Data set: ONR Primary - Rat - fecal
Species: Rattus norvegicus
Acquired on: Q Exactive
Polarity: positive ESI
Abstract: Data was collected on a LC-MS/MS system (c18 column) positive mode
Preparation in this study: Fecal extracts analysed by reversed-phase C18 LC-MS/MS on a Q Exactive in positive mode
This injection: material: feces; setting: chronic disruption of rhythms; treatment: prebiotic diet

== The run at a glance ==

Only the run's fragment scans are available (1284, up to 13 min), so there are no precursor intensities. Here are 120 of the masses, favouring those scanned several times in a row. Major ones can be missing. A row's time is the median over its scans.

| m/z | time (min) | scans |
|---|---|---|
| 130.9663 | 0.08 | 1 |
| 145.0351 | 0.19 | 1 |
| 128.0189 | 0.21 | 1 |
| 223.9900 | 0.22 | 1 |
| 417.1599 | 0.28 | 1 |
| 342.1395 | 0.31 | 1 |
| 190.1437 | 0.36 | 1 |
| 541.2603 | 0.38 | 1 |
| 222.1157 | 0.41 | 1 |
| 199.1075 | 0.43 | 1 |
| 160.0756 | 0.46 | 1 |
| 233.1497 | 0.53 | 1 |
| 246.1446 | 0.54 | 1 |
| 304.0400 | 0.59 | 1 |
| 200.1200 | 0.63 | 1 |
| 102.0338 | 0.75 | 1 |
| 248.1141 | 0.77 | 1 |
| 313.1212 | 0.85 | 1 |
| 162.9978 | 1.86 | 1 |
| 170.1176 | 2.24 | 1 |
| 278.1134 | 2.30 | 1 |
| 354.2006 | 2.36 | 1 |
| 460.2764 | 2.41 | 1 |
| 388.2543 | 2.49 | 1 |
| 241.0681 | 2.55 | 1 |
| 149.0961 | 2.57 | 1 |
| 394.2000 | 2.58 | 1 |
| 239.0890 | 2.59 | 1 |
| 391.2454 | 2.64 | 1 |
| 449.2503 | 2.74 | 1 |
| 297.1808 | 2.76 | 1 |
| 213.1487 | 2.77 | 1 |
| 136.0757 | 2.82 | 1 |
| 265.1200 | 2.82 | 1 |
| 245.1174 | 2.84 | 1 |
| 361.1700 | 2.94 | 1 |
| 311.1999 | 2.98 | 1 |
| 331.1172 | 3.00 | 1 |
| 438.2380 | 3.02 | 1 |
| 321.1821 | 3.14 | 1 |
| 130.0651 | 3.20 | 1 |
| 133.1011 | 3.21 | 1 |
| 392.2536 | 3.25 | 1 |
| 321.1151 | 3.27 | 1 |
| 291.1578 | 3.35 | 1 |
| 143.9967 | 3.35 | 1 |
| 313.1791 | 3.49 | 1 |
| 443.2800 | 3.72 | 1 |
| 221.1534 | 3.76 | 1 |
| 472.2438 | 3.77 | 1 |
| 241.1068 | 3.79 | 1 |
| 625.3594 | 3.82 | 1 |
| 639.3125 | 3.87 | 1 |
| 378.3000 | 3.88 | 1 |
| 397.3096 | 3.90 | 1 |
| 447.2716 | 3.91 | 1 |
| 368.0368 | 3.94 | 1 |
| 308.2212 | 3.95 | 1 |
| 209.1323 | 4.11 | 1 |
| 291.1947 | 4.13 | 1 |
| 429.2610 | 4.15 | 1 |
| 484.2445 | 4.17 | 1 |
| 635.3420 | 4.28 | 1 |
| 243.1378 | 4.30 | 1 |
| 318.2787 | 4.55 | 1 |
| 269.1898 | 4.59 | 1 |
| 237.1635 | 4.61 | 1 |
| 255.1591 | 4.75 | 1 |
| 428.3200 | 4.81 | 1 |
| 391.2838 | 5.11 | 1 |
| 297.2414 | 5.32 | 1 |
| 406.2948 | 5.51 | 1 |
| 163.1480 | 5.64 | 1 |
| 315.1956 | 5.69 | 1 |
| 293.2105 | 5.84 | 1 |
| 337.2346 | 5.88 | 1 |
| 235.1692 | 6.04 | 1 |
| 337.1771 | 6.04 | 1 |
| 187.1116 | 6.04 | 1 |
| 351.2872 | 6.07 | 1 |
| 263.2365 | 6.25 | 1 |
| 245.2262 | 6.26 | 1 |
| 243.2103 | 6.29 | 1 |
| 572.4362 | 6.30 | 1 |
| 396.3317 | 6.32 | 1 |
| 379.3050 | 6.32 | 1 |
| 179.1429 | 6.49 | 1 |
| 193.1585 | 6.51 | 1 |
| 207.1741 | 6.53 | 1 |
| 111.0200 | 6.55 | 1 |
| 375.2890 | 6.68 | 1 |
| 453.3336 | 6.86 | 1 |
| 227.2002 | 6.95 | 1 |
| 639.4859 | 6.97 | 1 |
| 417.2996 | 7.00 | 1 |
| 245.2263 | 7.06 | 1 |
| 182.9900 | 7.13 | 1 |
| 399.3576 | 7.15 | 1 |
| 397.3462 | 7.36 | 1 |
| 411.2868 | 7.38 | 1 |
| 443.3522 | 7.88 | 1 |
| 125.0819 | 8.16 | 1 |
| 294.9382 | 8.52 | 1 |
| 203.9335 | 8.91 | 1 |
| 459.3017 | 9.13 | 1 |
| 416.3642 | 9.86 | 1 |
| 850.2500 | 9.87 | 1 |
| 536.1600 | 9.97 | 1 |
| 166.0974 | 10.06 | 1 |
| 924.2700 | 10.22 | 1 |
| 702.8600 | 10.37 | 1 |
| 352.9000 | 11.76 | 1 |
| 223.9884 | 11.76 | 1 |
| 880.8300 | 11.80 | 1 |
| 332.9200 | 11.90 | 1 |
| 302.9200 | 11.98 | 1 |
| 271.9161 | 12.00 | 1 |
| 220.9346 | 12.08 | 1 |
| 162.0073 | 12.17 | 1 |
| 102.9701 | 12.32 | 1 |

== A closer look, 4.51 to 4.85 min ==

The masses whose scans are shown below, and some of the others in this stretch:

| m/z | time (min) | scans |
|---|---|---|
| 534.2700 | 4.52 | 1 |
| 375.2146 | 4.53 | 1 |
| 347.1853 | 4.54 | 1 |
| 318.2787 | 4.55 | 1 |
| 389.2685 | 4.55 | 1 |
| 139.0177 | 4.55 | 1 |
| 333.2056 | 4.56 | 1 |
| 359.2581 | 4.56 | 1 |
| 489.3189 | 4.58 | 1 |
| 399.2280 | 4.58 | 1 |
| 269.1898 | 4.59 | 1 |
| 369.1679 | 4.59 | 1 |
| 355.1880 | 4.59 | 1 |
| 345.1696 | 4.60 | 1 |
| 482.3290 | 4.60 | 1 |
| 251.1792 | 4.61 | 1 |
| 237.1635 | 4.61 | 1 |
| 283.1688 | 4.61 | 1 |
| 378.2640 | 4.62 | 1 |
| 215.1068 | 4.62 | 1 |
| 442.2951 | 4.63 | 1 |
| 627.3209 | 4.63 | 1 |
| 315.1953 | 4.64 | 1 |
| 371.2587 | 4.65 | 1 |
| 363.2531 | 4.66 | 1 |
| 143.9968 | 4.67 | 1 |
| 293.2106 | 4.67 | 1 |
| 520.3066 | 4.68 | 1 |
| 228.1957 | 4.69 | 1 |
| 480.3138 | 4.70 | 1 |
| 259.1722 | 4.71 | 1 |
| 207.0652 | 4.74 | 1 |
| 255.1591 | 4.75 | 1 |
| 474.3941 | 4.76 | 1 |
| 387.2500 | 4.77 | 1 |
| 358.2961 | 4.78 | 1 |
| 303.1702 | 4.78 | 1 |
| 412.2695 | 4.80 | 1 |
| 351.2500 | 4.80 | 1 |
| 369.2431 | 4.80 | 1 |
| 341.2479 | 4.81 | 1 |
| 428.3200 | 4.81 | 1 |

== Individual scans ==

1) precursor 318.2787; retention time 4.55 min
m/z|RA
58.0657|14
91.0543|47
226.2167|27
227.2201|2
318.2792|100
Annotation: Likely formula C21H36NO ([M]+, ion C21H36NO+).
Annotated peaks: m/z 318.2792 C21H36NO+ (precursor) | m/z 226.2167 C14H28NO+ | m/z 91.0543 C7H7+ | m/z 58.0657 C3H8N+
Structure candidates for C21H36NO [M]+, most likely first: CC(=O)CCCCCCCCCC[N+](C)(C)Cc1ccccc1 (in silico), p=0.23 | not listed, p=0.77

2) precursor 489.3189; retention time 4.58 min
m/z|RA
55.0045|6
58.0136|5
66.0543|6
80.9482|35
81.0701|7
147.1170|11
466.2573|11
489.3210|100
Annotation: The ion is C27H46NaO6+. This scan alone may not settle the call.

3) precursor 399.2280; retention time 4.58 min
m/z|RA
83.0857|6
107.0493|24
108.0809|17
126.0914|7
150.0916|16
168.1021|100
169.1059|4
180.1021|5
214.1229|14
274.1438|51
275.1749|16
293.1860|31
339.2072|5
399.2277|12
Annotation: Likely formula C23H30N2O4 ([M+H]+, ion C23H31N2O4+).
Annotated peaks: m/z 399.2277 C23H31N2O4+ (precursor) | m/z 339.2072 C21H27N2O2+ | m/z 293.1860 C16H25N2O3+ | m/z 275.1749 C16H23N2O2+ | m/z 274.1438 C16H20NO3+ | m/z 214.1229 C14H16NO+ | m/z 180.1021 C10H14NO2+ | m/z 168.1021 C9H14NO2+ | m/z 150.0916 C9H12NO+ | m/z 126.0914 C7H12NO+ | m/z 108.0809 C7H10N+ | m/z 107.0493 C7H7O+ | m/z 83.0857 C6H11+

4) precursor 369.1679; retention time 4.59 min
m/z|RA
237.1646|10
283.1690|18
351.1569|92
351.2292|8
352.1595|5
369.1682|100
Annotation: Likely formula C20H26O5 ([M+Na]+, ion C20H26NaO5+). Class: Prenol lipids.
Annotated peaks: m/z 369.1682 C20H26NaO5+ (precursor) | m/z 351.1569 C20H24NaO4+ | m/z 283.1690 C19H23O2+ | m/z 237.1646 C18H21+

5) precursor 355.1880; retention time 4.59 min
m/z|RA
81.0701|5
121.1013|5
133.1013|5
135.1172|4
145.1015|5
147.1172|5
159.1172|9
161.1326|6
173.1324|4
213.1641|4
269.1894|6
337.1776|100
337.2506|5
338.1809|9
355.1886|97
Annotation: Likely formula C20H28O4 ([M+Na]+, ion C20H28NaO4+).
Annotated peaks: m/z 355.1886 C20H28NaO4+ (precursor) | m/z 337.1776 C20H26NaO3+ | m/z 269.1894 C19H25O+ | m/z 213.1641 C16H21+ | m/z 173.1324 C13H17+ | m/z 161.1326 C12H17+ | m/z 159.1172 C12H15+ | m/z 147.1172 C11H15+ | m/z 145.1015 C11H13+ | m/z 135.1172 C10H15+ | m/z 133.1013 C10H13+ | m/z 121.1013 C9H13+ | m/z 81.0701 C6H9+

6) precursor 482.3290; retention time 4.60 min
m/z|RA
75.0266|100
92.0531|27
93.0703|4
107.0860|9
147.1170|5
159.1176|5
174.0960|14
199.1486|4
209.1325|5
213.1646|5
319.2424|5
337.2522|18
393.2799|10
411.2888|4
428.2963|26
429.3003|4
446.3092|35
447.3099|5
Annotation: Likely formula C27H47NO4S ([M+H]+, ion C27H48NO4S+).
Annotated peaks: m/z 446.3092 C27H44NO2S+ | m/z 337.2522 C24H33O+ | m/z 319.2424 C24H31+ | m/z 213.1646 C16H21+ | m/z 209.1325 C16H17+ | m/z 199.1486 C15H19+ | m/z 159.1176 C12H15+ | m/z 147.1170 C11H15+ | m/z 107.0860 C8H11+ | m/z 93.0703 C7H9+ | m/z 92.0531 C3H10NS+ | m/z 75.0266 C3H7S+
Structure candidates for C27H47NO4S [M+H]+, most likely first: CSCCNC(=O)CCC(C)C1CCC2C3C(O)CC4CC(O)CCC4(C)C3CC(O)C12C, p=0.45 | CSCCNC(=O)CCC(C)C1CCC2C3C(O)C(O)C4CC(O)CCC4(C)C3CCC12C, p=0.14 | CSCCNC(=O)CCC(C)C1C(O)CC2C3C(O)CC4CC(O)CCC4(C)C3CCC21C (in silico), p=0.03 | not listed, p=0.38

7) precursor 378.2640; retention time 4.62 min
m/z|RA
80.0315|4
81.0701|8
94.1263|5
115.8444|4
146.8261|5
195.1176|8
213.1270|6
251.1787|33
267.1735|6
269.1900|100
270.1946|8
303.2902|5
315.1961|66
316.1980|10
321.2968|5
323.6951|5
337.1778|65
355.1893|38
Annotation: Likely formula C22H32O4 ([M+NH4]+, ion C22H36NO4+). Class: Prenol lipids.
Annotated peaks: m/z 315.1961 C20H27O3+ | m/z 269.1900 C19H25O+ | m/z 267.1735 C19H23O+ | m/z 251.1787 C19H23+ | m/z 195.1176 C15H15+ | m/z 81.0701 C6H9+

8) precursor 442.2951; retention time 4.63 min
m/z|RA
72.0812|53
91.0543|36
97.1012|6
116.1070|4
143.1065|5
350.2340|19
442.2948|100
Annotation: Tentative composition C27H40NO4+.
Annotated peaks: m/z 442.2948 C27H40NO4+ (precursor) | m/z 350.2340 C20H32NO4+ | m/z 143.1065 C8H15O2+ | m/z 116.1070 C6H14NO+ | m/z 97.1012 C7H13+ | m/z 91.0543 C7H7+ | m/z 72.0812 C4H10N+
Structure candidates for C27H40NO4 [M]+, most likely first: CC(C)(CC(C)(C)c1ccc(OCCOCC[N+](C)(C)Cc2ccccc2)cc1)C(=O)O (in silico), p=0.12 | not listed, p=0.88

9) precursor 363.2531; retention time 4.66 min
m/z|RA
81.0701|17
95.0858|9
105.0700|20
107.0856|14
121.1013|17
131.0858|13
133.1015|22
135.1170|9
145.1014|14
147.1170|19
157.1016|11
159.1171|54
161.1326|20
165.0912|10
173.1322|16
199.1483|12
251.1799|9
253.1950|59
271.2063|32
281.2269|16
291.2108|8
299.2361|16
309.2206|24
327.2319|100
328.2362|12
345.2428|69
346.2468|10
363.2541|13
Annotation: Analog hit: aphidicolin | CC1(CO)C(O)CCC2(C)C1CCC1CC3CC12CCC3(O)CO | [M+H-H2O]+ | delta +42.0106 | +C2H2O. That gives C22H35O4+. The formula is firmer than the structure.
Annotated peaks: m/z 363.2541 C22H35O4+ (precursor) | m/z 345.2428 C22H33O3+ | m/z 327.2319 C22H31O2+ | m/z 309.2206 C22H29O+ | m/z 299.2361 C21H31O+ | m/z 199.1483 C15H19+ | m/z 173.1322 C13H17+ | m/z 161.1326 C12H17+ | m/z 159.1171 C12H15+ | m/z 157.1016 C12H13+ | m/z 147.1170 C11H15+ | m/z 145.1014 C11H13+ | m/z 135.1170 C10H15+ | m/z 133.1015 C10H13+ | m/z 131.0858 C10H11+ | m/z 121.1013 C9H13+ | m/z 107.0856 C8H11+ | m/z 105.0700 C8H9+ | m/z 95.0858 C7H11+ | m/z 81.0701 C6H9+

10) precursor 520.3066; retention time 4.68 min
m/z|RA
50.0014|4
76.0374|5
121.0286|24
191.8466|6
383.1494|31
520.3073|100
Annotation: Tentative composition C27H47NNaO5S+. Another ion of the same compound would help confirm this.

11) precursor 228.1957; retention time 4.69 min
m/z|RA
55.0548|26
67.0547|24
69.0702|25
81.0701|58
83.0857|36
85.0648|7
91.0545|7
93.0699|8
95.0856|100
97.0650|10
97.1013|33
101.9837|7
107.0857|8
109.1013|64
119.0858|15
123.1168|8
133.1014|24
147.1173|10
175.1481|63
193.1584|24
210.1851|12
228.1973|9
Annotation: The ion is C13H26NO2+.
Annotated peaks: m/z 228.1973 C13H26NO2+ (precursor) | m/z 210.1851 C13H24NO+ | m/z 193.1584 C13H21O+ | m/z 175.1481 C13H19+ | m/z 147.1173 C11H15+ | m/z 133.1014 C10H13+ | m/z 123.1168 C9H15+ | m/z 119.0858 C9H11+ | m/z 109.1013 C8H13+ | m/z 107.0857 C8H11+ | m/z 97.1013 C7H13+ | m/z 97.0650 C6H9O+ | m/z 95.0856 C7H11+ | m/z 93.0699 C7H9+ | m/z 91.0545 C7H7+ | m/z 85.0648 C5H9O+ | m/z 83.0857 C6H11+ | m/z 81.0701 C6H9+ | m/z 69.0702 C5H9+ | m/z 67.0547 C5H7+ | m/z 55.0548 C4H7+

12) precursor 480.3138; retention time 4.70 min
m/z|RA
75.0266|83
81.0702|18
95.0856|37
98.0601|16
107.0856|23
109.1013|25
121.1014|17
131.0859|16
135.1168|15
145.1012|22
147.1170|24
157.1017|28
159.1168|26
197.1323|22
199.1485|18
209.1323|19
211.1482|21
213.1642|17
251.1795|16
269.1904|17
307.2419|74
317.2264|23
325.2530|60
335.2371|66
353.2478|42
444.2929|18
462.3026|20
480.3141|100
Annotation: The ion is C27H46NO4S+.
Annotated peaks: m/z 480.3141 C27H46NO4S+ (precursor) | m/z 462.3026 C27H44NO3S+ | m/z 444.2929 C27H42NO2S+ | m/z 353.2478 C24H33O2+ | m/z 335.2371 C24H31O+ | m/z 325.2530 C23H33O+ | m/z 317.2264 C24H29+ | m/z 269.1904 C19H25O+ | m/z 251.1795 C19H23+ | m/z 213.1642 C16H21+ | m/z 211.1482 C16H19+ | m/z 209.1323 C16H17+ | m/z 199.1485 C15H19+ | m/z 197.1323 C15H17+ | m/z 159.1168 C12H15+ | m/z 157.1017 C12H13+ | m/z 147.1170 C11H15+ | m/z 145.1012 C11H13+ | m/z 135.1168 C10H15+ | m/z 131.0859 C10H11+ | m/z 121.1014 C9H13+ | m/z 109.1013 C8H13+ | m/z 107.0856 C8H11+ | m/z 98.0601 C5H8NO+ | m/z 95.0856 C7H11+ | m/z 81.0702 C6H9+ | m/z 75.0266 C3H7S+

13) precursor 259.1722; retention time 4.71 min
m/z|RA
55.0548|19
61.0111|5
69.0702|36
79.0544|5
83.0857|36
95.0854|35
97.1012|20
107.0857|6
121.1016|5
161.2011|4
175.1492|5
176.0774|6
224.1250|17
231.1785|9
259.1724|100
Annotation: Tentative composition C14H27O2S+.
Annotated peaks: m/z 259.1724 C14H27O2S+ (precursor) | m/z 231.1785 C13H27OS+ | m/z 121.1016 C9H13+ | m/z 107.0857 C8H11+ | m/z 97.1012 C7H13+ | m/z 95.0854 C7H11+ | m/z 83.0857 C6H11+ | m/z 79.0544 C6H7+ | m/z 69.0702 C5H9+ | m/z 61.0111 C2H5S+ | m/z 55.0548 C4H7+

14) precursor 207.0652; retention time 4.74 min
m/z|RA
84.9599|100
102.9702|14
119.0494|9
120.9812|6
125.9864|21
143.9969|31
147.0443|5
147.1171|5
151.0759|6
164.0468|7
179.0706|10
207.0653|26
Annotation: Reads as calcium adduct ion (CaC5H15N2O4+).

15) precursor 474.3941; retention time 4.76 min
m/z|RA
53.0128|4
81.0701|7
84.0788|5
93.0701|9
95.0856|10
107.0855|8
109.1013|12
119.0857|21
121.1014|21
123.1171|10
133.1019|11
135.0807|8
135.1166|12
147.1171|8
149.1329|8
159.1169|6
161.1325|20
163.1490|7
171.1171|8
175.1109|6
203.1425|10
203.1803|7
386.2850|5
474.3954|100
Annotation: Likely formula C30H48O3 ([M+NH4]+, ion C30H52NO3+).
Annotated peaks: m/z 474.3954 C30H52NO3+ (precursor) | m/z 203.1803 C15H23+ | m/z 203.1425 C14H19O+ | m/z 175.1109 C12H15O+ | m/z 171.1171 C13H15+ | m/z 163.1490 C12H19+ | m/z 161.1325 C12H17+ | m/z 159.1169 C12H15+ | m/z 149.1329 C11H17+ | m/z 147.1171 C11H15+ | m/z 135.1166 C10H15+ | m/z 135.0807 C9H11O+ | m/z 133.1019 C10H13+ | m/z 123.1171 C9H15+ | m/z 121.1014 C9H13+ | m/z 119.0857 C9H11+ | m/z 109.1013 C8H13+ | m/z 107.0855 C8H11+ | m/z 95.0856 C7H11+ | m/z 93.0701 C7H9+ | m/z 81.0701 C6H9+

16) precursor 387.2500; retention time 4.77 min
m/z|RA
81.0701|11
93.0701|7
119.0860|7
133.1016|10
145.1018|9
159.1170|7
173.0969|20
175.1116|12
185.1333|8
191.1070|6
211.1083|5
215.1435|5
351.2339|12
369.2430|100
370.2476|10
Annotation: By mass alone: 159.1170 C12H15+, 145.1018 C11H13+, 133.1016 C10H13+, 119.0860 C9H11+, 93.0701 C7H9+, 81.0701 C6H9+.

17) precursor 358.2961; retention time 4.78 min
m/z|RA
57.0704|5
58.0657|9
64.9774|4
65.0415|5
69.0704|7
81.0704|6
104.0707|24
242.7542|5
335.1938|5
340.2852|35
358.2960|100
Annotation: Tentative composition C20H40NO4+.
Annotated peaks: m/z 358.2960 C20H40NO4+ (precursor) | m/z 340.2852 C20H38NO3+ | m/z 104.0707 C4H10NO2+ | m/z 81.0704 C6H9+ | m/z 69.0704 C5H9+ | m/z 58.0657 C3H8N+ | m/z 57.0704 C4H9+

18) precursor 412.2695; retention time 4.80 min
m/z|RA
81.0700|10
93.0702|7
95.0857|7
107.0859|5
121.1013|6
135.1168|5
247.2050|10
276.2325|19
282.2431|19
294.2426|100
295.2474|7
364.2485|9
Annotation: The ion is C22H38NO6+.
Annotated peaks: m/z 364.2485 C21H34NO4+ | m/z 294.2426 C18H32NO2+ | m/z 282.2431 C17H32NO2+ | m/z 276.2325 C18H30NO+ | m/z 247.2050 C17H27O+ | m/z 135.1168 C10H15+ | m/z 121.1013 C9H13+ | m/z 107.0859 C8H11+ | m/z 95.0857 C7H11+ | m/z 93.0702 C7H9+ | m/z 81.0700 C6H9+

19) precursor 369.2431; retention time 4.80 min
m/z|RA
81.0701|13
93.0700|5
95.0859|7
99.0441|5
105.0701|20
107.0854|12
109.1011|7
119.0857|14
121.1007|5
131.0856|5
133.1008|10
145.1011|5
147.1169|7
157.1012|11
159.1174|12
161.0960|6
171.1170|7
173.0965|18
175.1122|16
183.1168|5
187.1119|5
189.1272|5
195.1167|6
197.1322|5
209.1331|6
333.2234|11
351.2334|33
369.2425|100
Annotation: The ion is C24H33O3+.
Annotated peaks: m/z 369.2425 C24H33O3+ (precursor) | m/z 351.2334 C24H31O2+ | m/z 209.1331 C16H17+ | m/z 197.1322 C15H17+ | m/z 195.1167 C15H15+ | m/z 189.1272 C13H17O+ | m/z 187.1119 C13H15O+ | m/z 183.1168 C14H15+ | m/z 175.1122 C12H15O+ | m/z 173.0965 C12H13O+ | m/z 171.1170 C13H15+ | m/z 161.0960 C11H13O+ | m/z 159.1174 C12H15+ | m/z 157.1012 C12H13+ | m/z 147.1169 C11H15+ | m/z 145.1011 C11H13+ | m/z 133.1008 C10H13+ | m/z 131.0856 C10H11+ | m/z 121.1007 C9H13+ | m/z 119.0857 C9H11+ | m/z 109.1011 C8H13+ | m/z 107.0854 C8H11+ | m/z 105.0701 C8H9+ | m/z 99.0441 C5H7O2+ | m/z 95.0859 C7H11+ | m/z 93.0700 C7H9+ | m/z 81.0701 C6H9+

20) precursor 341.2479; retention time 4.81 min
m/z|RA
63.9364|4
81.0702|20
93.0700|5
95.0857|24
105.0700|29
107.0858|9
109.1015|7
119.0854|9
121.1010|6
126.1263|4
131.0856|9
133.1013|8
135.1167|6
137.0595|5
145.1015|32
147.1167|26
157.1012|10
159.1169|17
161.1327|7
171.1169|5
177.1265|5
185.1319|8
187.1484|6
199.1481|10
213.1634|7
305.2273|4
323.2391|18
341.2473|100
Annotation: Likely formula C23H36O4 ([M+H-2H2O]+, ion C23H33O2+). Class: Steroids and steroid derivatives.
Annotated peaks: m/z 341.2473 C23H33O2+ (precursor) | m/z 305.2273 C23H29+ | m/z 213.1634 C16H21+ | m/z 199.1481 C15H19+ | m/z 187.1484 C14H19+ | m/z 185.1319 C14H17+ | m/z 171.1169 C13H15+ | m/z 161.1327 C12H17+ | m/z 159.1169 C12H15+ | m/z 157.1012 C12H13+ | m/z 147.1167 C11H15+ | m/z 145.1015 C11H13+ | m/z 137.0595 C8H9O2+ | m/z 135.1167 C10H15+ | m/z 133.1013 C10H13+ | m/z 131.0856 C10H11+ | m/z 121.1010 C9H13+ | m/z 119.0854 C9H11+ | m/z 109.1015 C8H13+ | m/z 107.0858 C8H11+ | m/z 105.0700 C8H9+ | m/z 95.0857 C7H11+ | m/z 93.0700 C7H9+ | m/z 81.0702 C6H9+

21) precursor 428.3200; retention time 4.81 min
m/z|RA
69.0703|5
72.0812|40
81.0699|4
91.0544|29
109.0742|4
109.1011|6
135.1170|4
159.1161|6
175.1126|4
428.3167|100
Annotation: By mass alone: 135.1170 C10H15+, 109.1011 C8H13+, 91.0544 C7H7+, 81.0699 C6H9+, 72.0812 C4H10N+, 69.0703 C5H9+.

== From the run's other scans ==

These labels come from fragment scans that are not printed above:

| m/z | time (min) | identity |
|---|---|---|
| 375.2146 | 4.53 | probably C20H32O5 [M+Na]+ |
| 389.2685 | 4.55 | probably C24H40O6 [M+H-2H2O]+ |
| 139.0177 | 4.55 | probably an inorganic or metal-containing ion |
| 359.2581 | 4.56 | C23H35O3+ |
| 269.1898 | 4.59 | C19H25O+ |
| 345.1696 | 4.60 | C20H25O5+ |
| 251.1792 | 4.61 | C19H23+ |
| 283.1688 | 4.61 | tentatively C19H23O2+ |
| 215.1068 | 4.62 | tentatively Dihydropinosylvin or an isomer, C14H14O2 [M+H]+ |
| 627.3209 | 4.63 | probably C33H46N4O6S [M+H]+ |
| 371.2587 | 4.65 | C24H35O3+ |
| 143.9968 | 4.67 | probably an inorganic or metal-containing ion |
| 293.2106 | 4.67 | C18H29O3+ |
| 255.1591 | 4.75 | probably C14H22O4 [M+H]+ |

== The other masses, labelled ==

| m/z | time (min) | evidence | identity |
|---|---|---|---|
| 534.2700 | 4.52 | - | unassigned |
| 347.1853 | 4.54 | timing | probably [M+H]+ of the molecule that gives 369.1679 (C20H26O5) |
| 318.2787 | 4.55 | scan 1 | probably C21H36NO [M]+ |
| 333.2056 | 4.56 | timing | probably [M+H]+ of the molecule that gives 355.1880 (C20H28O4) |
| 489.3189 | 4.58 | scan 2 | probably C27H46NaO6+ |
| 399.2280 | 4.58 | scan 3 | probably C23H30N2O4 [M+H]+ |
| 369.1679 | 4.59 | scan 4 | probably C20H26O5 [M+Na]+ |
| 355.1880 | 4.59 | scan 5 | probably C20H28O4 [M+Na]+ |
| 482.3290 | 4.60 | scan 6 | probably C27H47NO4S [M+H]+ |
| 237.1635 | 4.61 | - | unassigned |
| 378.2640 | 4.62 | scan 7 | probably C22H32O4 [M+NH4]+ |
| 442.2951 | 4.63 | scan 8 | tentatively C27H40NO4+ |
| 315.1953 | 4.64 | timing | probably [M+H-H2O]+ of the molecule that gives 355.1880 (C20H28O4) |
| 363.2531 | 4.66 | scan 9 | C22H35O4+ |
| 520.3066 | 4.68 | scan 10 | tentatively C27H47NNaO5S+ |
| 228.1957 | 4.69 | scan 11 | C13H26NO2+ |
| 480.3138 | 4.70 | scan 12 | C27H46NO4S+ |
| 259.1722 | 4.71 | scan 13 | tentatively C14H27O2S+ |
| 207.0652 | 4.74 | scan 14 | probably a calcium adduct ion |
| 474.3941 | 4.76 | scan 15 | probably C30H48O3 [M+NH4]+ |
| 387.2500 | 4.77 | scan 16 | unassigned |
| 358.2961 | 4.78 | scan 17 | tentatively C20H40NO4+ |
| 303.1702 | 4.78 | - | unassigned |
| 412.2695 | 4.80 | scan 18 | C22H38NO6+ |
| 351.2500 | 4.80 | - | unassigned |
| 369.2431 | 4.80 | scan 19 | C24H33O3+ |
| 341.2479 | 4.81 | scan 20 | probably C23H36O4 [M+H-2H2O]+ |
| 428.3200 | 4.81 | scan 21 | unassigned |

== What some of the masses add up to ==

- At 4.59 min, 2 masses probably come from one molecule, C20H26O5: 369.1679 [M+Na]+ and 347.1853 [M+H]+.
- At 4.59 min, 3 masses probably come from one molecule, C20H28O4: 355.1880 [M+Na]+, 333.2056 [M+H]+ and 315.1953 [M+H-H2O]+.